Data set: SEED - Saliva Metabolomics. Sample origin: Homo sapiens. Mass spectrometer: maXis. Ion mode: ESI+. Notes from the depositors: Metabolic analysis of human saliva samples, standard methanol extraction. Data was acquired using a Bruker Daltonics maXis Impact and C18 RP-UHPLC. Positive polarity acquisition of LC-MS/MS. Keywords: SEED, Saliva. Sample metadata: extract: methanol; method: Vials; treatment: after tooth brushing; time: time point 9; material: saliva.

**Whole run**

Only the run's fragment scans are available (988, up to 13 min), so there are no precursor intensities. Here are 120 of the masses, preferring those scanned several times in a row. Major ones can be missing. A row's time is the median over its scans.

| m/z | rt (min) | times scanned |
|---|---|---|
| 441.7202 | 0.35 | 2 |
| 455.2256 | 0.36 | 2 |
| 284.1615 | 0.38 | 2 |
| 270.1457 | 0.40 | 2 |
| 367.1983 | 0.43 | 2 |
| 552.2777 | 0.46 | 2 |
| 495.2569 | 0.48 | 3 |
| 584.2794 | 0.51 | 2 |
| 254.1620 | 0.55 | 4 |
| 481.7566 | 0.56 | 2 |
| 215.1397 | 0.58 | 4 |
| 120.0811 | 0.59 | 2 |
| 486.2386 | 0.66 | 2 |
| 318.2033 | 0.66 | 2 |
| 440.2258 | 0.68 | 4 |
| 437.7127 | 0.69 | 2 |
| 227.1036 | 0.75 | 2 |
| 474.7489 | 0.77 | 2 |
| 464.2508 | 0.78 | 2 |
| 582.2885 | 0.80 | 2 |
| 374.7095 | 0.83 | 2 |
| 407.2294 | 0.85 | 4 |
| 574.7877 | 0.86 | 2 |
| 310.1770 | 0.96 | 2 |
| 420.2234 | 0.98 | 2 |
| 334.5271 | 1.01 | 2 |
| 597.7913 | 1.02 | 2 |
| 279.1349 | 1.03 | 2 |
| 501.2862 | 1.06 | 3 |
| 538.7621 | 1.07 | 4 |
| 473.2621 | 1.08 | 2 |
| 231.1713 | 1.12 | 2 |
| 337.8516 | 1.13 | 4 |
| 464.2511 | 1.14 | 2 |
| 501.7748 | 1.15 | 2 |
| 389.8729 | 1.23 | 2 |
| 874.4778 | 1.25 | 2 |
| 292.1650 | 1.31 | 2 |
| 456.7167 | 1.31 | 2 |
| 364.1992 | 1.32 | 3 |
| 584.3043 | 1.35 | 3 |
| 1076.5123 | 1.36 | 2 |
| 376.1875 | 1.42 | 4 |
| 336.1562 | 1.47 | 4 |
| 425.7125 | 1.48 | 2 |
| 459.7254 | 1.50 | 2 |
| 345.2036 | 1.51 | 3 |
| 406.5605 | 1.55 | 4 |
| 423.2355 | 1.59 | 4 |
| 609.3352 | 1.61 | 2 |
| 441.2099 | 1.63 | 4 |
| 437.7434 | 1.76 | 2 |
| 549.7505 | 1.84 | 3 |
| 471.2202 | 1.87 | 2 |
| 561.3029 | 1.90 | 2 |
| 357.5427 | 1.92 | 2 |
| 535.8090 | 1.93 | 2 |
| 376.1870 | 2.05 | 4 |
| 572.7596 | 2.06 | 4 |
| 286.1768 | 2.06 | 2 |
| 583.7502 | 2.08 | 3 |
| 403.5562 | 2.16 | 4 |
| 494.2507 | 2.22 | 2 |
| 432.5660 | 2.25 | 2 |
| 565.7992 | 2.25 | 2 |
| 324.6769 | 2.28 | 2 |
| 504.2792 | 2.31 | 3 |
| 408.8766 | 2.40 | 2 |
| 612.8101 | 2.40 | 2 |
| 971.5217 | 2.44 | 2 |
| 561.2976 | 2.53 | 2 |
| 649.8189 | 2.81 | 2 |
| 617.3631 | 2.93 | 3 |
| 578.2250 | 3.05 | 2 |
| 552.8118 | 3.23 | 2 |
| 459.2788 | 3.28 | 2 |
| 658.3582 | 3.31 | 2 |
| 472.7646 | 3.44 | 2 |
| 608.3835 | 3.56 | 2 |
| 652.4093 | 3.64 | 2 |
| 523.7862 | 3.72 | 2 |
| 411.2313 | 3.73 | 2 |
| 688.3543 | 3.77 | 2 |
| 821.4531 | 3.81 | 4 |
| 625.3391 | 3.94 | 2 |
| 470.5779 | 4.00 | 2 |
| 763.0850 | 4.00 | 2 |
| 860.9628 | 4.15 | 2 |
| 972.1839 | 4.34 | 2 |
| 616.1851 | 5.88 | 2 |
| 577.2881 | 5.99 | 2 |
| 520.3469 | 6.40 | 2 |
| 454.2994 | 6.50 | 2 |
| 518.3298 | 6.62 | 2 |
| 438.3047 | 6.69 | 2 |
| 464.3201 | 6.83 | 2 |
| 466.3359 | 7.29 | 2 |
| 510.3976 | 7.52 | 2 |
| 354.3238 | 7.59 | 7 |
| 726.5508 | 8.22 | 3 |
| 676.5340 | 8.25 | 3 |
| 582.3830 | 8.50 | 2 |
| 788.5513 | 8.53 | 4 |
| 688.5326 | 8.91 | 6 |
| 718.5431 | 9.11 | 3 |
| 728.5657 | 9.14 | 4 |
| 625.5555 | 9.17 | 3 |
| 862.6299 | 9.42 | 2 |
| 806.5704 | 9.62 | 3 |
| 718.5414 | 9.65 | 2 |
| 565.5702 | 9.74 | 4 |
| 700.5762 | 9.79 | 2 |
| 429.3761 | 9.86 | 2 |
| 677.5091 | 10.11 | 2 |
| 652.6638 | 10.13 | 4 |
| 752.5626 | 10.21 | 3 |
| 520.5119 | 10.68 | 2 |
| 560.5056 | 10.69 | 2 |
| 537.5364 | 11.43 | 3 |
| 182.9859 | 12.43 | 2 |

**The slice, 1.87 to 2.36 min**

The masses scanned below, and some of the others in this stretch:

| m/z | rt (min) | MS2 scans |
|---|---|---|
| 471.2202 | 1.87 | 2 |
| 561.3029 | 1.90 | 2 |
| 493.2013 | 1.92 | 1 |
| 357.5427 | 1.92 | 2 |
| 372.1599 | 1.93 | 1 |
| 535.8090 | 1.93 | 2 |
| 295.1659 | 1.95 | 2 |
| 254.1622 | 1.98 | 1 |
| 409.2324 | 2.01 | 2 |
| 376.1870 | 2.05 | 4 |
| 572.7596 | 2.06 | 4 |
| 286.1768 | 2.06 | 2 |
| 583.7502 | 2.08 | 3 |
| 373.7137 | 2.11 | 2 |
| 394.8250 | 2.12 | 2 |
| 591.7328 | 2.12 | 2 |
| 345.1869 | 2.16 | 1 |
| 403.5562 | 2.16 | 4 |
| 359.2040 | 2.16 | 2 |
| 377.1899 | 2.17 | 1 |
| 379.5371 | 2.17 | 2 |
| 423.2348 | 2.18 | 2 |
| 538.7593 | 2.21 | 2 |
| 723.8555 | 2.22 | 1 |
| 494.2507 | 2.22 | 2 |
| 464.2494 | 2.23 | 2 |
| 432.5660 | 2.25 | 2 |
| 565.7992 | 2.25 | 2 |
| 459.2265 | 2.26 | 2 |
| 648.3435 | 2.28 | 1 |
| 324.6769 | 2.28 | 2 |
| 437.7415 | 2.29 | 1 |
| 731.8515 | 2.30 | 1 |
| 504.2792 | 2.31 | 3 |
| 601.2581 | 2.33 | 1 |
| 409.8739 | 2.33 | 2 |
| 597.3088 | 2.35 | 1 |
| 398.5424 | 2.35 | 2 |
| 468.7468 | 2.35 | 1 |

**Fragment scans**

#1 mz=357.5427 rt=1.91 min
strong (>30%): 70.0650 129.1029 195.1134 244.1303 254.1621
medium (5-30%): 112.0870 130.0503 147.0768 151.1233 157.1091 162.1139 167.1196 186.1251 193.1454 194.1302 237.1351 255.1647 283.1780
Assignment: By mass alone: 70.0650 C4H8N+.

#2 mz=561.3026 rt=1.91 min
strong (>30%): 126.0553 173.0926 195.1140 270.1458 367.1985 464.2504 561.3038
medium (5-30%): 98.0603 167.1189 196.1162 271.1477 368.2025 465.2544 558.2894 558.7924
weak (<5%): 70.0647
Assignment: Ion C27H41N6O7+, likely [M+H]+ of C27H40N6O7; structure open. Estimated probability 0.96. Likely class: Polypeptides.
Candidates for C27H40N6O7 [M+H]+, with the chance of each:
- 20% O=C(O)CNC(=O)C1CCCN1C(=O)C1CCCN1C(=O)C1CCCN1C(=O)C1CCCN1C(=O)C1CCCN1 (in silico)
- 3% O=C(O)C1CCCN1C(=O)CNC(=O)C1CCCN1C(=O)C1CCCN1C(=O)C1CCCN1C(=O)C1CCCN1 (in silico)
- 77% not listed
Peak assignments:
- m/z 70.0647 C4H8N+
- m/z 98.0603 C5H8NO+
- m/z 126.0553 C6H8NO2+
- m/z 167.1189 C9H15N2O+
- m/z 173.0926 C7H13N2O3+
- m/z 195.1140 C10H15N2O2+
- m/z 270.1458 C12H20N3O4+
- m/z 464.2504 C22H34N5O6+
- m/z 561.3038 C27H41N6O7+ precursor

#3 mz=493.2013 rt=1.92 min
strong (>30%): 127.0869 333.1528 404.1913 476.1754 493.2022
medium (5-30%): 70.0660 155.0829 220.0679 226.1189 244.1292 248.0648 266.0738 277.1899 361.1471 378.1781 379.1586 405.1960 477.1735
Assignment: Ion C19H30N6NaO8+, likely [M+Na]+ of C19H30N6O8; structure open. This ion alone may not settle the call. Estimated probability 0.79.
Peak assignments:
- m/z 70.0660 C4H8N+
- m/z 127.0869 C6H11N2O+
- m/z 476.1754 C19H27N5NaO8+
- m/z 477.1735 C18H26N6NaO8+

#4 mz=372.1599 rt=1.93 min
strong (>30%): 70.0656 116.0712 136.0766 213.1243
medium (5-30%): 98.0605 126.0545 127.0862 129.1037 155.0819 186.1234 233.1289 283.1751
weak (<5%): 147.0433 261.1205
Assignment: Ranked ion formulas (unconfirmed): C16H26N3O5S+, score 0.09. By mass alone: 116.0712 C5H10NO2+, 70.0656 C4H8N+.

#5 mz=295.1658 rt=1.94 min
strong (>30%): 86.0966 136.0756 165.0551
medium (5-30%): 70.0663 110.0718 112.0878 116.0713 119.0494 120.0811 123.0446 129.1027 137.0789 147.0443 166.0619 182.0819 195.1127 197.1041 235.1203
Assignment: [M+H]+ of C15H22N2O4; a weak lead is H-Leu-Tyr-OH, CC(C)CC(N)C(=O)NC(Cc1ccc(O)cc1)C(=O)O or something close to it. Estimated probability 0.55. Likely class: Carboxylic acids and derivatives.
Peak assignments:
- m/z 70.0663 C4H8N+
- m/z 86.0966 C5H12N+
- m/z 116.0713 C5H10NO2+
- m/z 119.0494 C8H7O+
- m/z 120.0811 C8H10N+
- m/z 123.0446 C7H7O2+
- m/z 129.1027 C6H13N2O+
- m/z 136.0756 C8H10NO+
- m/z 147.0443 C9H7O2+
- m/z 165.0551 C9H9O3+
- m/z 182.0819 C9H12NO3+
- m/z 195.1127 C10H15N2O2+

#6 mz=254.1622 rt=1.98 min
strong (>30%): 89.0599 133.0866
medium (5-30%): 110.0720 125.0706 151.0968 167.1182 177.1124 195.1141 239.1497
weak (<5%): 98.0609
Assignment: [M+H]+ of C11H19N5O2; a weak lead is Verpacamide A, NC(N)=NCCCC1NC(=O)C2CCCN2C1=O or something close to it. Estimated probability 0.54. Likely class: Carboxylic acids and derivatives. This scan alone may not settle the call.
Peak assignments:
- m/z 98.0609 C5H8NO+
- m/z 110.0720 C5H8N3+
- m/z 125.0706 C6H9N2O+
- m/z 151.0968 C7H11N4+
- m/z 167.1182 C9H15N2O+
- m/z 195.1141 C10H15N2O2+

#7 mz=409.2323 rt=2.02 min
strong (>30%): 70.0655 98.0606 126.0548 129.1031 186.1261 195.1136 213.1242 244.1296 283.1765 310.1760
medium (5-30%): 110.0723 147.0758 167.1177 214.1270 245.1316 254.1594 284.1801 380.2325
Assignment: By mass alone: 70.0655 C4H8N+.

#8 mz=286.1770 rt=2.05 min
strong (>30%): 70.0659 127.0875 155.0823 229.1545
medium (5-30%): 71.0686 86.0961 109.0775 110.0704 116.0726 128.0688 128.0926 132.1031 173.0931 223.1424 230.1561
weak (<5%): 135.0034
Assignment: Level 3: related to the [M+H]+ ion of diprotin A, CCC(C)C(N)C(=O)N1CCCC1C(=O)NC(C(=O)O)C(C)CC, with -C4H8 (-56.0626 Da). 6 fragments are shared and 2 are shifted. Ion C13H24N3O4+, neutral C13H23N3O4. The link is tentative.
Peak assignments:
- m/z 70.0659 C4H8N+
- m/z 86.0961 C5H12N+
- m/z 116.0726 C5H10NO2+
- m/z 127.0875 C6H11N2O+
- m/z 132.1031 C6H14NO2+
- m/z 173.0931 C7H13N2O3+
- m/z 229.1545 C11H21N2O3+

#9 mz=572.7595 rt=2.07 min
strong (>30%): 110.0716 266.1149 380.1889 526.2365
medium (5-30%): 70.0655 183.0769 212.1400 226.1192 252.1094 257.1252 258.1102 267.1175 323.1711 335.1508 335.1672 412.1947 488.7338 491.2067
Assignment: By mass alone: 70.0655 C4H8N+.

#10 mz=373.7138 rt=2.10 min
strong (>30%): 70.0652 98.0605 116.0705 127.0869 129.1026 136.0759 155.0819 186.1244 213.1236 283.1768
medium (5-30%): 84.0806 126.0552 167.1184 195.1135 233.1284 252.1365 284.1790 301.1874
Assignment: By mass alone: 116.0705 C5H10NO2+, 84.0806 C5H10N+, 70.0652 C4H8N+.

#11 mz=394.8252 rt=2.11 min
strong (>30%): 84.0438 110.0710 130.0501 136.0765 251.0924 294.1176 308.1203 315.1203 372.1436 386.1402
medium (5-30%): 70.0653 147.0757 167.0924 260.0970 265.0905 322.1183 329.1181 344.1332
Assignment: By mass alone: 70.0653 C4H8N+.

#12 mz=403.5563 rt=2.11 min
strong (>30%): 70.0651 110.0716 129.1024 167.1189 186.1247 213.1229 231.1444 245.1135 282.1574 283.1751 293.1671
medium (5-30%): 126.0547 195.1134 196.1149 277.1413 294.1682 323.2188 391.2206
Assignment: By mass alone: 70.0651 C4H8N+.

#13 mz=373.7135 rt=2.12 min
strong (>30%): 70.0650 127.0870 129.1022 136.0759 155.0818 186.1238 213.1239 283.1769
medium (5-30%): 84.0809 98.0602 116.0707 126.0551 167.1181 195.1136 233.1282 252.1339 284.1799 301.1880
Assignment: By mass alone: 116.0707 C5H10NO2+, 84.0809 C5H10N+, 70.0650 C4H8N+.

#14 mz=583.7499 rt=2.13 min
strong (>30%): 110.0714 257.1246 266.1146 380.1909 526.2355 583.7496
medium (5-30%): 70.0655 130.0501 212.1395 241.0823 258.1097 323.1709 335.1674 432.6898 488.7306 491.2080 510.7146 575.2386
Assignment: By mass alone: 70.0655 C4H8N+.

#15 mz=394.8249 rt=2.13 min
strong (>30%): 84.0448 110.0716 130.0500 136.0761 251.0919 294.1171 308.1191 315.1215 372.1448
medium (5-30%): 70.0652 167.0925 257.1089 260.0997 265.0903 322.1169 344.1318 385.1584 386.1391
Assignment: By mass alone: 70.0652 C4H8N+.

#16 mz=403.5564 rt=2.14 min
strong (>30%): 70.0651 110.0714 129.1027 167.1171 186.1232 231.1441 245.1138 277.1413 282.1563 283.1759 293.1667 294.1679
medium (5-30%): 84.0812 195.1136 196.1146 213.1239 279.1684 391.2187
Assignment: By mass alone: 84.0812 C5H10N+, 70.0651 C4H8N+.

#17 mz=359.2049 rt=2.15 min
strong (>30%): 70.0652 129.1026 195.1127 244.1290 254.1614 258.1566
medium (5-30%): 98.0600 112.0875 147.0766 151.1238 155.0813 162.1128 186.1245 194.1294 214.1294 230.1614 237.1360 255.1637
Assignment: Mass differences fit C5H7NO3 to 230.1614. By mass alone: 70.0652 C4H8N+.

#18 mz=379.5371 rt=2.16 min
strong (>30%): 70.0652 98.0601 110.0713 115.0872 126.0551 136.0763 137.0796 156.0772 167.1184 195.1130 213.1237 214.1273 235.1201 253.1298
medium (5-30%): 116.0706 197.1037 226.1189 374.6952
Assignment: By mass alone: 116.0706 C5H10NO2+, 115.0872 C5H11N2O+, 70.0652 C4H8N+.

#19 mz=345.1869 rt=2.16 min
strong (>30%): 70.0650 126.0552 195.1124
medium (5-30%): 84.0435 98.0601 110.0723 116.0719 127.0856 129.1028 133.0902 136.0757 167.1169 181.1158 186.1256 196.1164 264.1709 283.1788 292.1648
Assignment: By mass alone: 116.0719 C5H10NO2+, 70.0650 C4H8N+.

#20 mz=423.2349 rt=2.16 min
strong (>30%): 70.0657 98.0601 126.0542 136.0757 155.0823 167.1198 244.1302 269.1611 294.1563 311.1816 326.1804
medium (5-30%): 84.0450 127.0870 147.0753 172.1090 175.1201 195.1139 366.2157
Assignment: By mass alone: 147.0753 C5H11N2O3+, 70.0657 C4H8N+.

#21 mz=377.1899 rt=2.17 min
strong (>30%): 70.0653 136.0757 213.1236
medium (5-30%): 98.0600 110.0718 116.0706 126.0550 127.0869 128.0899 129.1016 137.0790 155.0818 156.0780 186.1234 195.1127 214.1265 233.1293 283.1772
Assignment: Likely Tyr-Pro-Pro, NC(Cc1ccc(O)cc1)C(=O)N1CCCC1C(=O)N1CCCC1C(=O)O or a close isomer (C19H25N3O5, [M+H]+). Estimated probability 0.71. Likely class: Polypeptides. The selected precursor is its M+1 isotope peak.

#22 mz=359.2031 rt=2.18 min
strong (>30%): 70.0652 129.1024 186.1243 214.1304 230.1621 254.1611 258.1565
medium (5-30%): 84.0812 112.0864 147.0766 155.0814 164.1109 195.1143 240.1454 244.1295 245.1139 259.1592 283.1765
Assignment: Mass differences fit C5H7NO3 to 230.1621. By mass alone: 84.0812 C5H10N+, 70.0652 C4H8N+.

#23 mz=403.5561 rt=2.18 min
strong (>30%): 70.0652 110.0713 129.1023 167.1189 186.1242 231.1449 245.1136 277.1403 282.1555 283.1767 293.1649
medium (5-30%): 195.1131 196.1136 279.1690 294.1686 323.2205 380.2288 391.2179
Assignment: By mass alone: 70.0652 C4H8N+.

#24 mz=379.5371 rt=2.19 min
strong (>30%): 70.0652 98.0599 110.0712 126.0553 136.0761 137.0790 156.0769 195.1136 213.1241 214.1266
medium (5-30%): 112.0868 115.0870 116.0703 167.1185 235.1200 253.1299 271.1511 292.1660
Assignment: By mass alone: 116.0703 C5H10NO2+, 115.0870 C5H11N2O+, 70.0652 C4H8N+.

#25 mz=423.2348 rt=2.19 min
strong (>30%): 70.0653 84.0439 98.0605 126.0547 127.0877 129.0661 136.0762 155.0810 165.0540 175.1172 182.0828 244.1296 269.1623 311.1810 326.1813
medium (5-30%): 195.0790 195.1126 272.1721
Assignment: Ranked ion formulas (unconfirmed): C18H35N2O9+, score 0.10. By mass alone: 70.0653 C4H8N+.

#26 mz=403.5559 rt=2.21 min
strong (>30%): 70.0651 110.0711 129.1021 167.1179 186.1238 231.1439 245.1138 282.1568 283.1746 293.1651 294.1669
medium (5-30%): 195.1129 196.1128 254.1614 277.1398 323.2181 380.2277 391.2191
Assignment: By mass alone: 70.0651 C4H8N+.

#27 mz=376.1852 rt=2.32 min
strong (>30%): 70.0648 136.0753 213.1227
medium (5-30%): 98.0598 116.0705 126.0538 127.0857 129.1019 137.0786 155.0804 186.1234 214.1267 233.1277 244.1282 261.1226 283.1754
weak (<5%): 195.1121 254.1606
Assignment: Likely Tyr-Pro-Pro, NC(Cc1ccc(O)cc1)C(=O)N1CCCC1C(=O)N1CCCC1C(=O)O or a close isomer (C19H25N3O5, [M+H]+). Estimated probability 0.78. Likely class: Polypeptides.
Peak assignments:
- m/z 70.0648 C4H8N+
- m/z 98.0598 C5H8NO+
- m/z 116.0705 C5H10NO2+
- m/z 126.0538 C6H8NO2+
- m/z 127.0857 C6H11N2O+
- m/z 129.1019 C6H13N2O+
- m/z 136.0753 C8H10NO+
- m/z 186.1234 C8H16N3O2+
- m/z 195.1121 C10H15N2O2+
- m/z 213.1227 C10H17N2O3+
- m/z 233.1277 C13H17N2O2+
- m/z 244.1282 C10H18N3O4+
- m/z 261.1226 C14H17N2O3+

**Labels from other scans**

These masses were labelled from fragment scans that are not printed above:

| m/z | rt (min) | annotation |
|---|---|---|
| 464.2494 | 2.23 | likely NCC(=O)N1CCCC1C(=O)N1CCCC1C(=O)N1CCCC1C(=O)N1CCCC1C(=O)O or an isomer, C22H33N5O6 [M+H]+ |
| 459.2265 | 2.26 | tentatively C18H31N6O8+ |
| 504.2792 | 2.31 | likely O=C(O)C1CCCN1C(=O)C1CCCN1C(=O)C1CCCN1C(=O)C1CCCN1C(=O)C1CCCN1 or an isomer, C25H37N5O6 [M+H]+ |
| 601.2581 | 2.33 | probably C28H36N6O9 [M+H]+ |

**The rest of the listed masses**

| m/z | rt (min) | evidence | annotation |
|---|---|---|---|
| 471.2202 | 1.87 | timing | probably [M+H]+ of the molecule that gives 493.2013 (C19H30N6O8) |
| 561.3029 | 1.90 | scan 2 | probably C27H40N6O7 [M+H]+ |
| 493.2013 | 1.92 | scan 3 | probably C19H30N6O8 [M+Na]+ |
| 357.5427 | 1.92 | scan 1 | unassigned |
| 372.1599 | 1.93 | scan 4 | unassigned |
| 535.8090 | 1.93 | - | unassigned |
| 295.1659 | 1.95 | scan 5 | tentatively H-Leu-Tyr-OH or an isomer, C15H22N2O4 [M+H]+ |
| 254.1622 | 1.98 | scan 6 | tentatively Verpacamide A or an isomer, C11H19N5O2 [M+H]+ |
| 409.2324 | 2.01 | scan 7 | unassigned |
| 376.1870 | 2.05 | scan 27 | likely Tyr-Pro-Pro or an isomer, C19H25N3O5 [M+H]+ |
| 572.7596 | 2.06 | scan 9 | unassigned |
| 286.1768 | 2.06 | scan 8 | probably C13H23N3O4 [M+H]+ |
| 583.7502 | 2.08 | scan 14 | unassigned |
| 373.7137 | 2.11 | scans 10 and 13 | unassigned |
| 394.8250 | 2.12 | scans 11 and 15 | unassigned |
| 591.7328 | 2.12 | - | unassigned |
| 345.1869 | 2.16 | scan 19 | unassigned |
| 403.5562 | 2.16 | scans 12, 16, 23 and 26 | unassigned |
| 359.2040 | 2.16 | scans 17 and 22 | unassigned |
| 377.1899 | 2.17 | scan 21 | perhaps an isotope peak of C19H26N3O5+ |
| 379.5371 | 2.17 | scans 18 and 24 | unassigned |
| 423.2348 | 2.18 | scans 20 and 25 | unassigned |
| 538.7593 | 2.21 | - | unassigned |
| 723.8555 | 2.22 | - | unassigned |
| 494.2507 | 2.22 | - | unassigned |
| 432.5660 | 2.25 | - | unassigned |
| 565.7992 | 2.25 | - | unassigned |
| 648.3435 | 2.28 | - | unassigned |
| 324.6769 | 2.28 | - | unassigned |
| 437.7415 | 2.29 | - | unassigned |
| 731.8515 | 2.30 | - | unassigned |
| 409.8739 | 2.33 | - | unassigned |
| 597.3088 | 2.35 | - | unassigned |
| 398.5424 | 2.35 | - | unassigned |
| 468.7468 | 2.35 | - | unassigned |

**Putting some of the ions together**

- At 1.92 min, 2 masses probably come from one molecule, C19H30N6O8: 493.2013 [M+Na]+ and 471.2202 [M+H]+.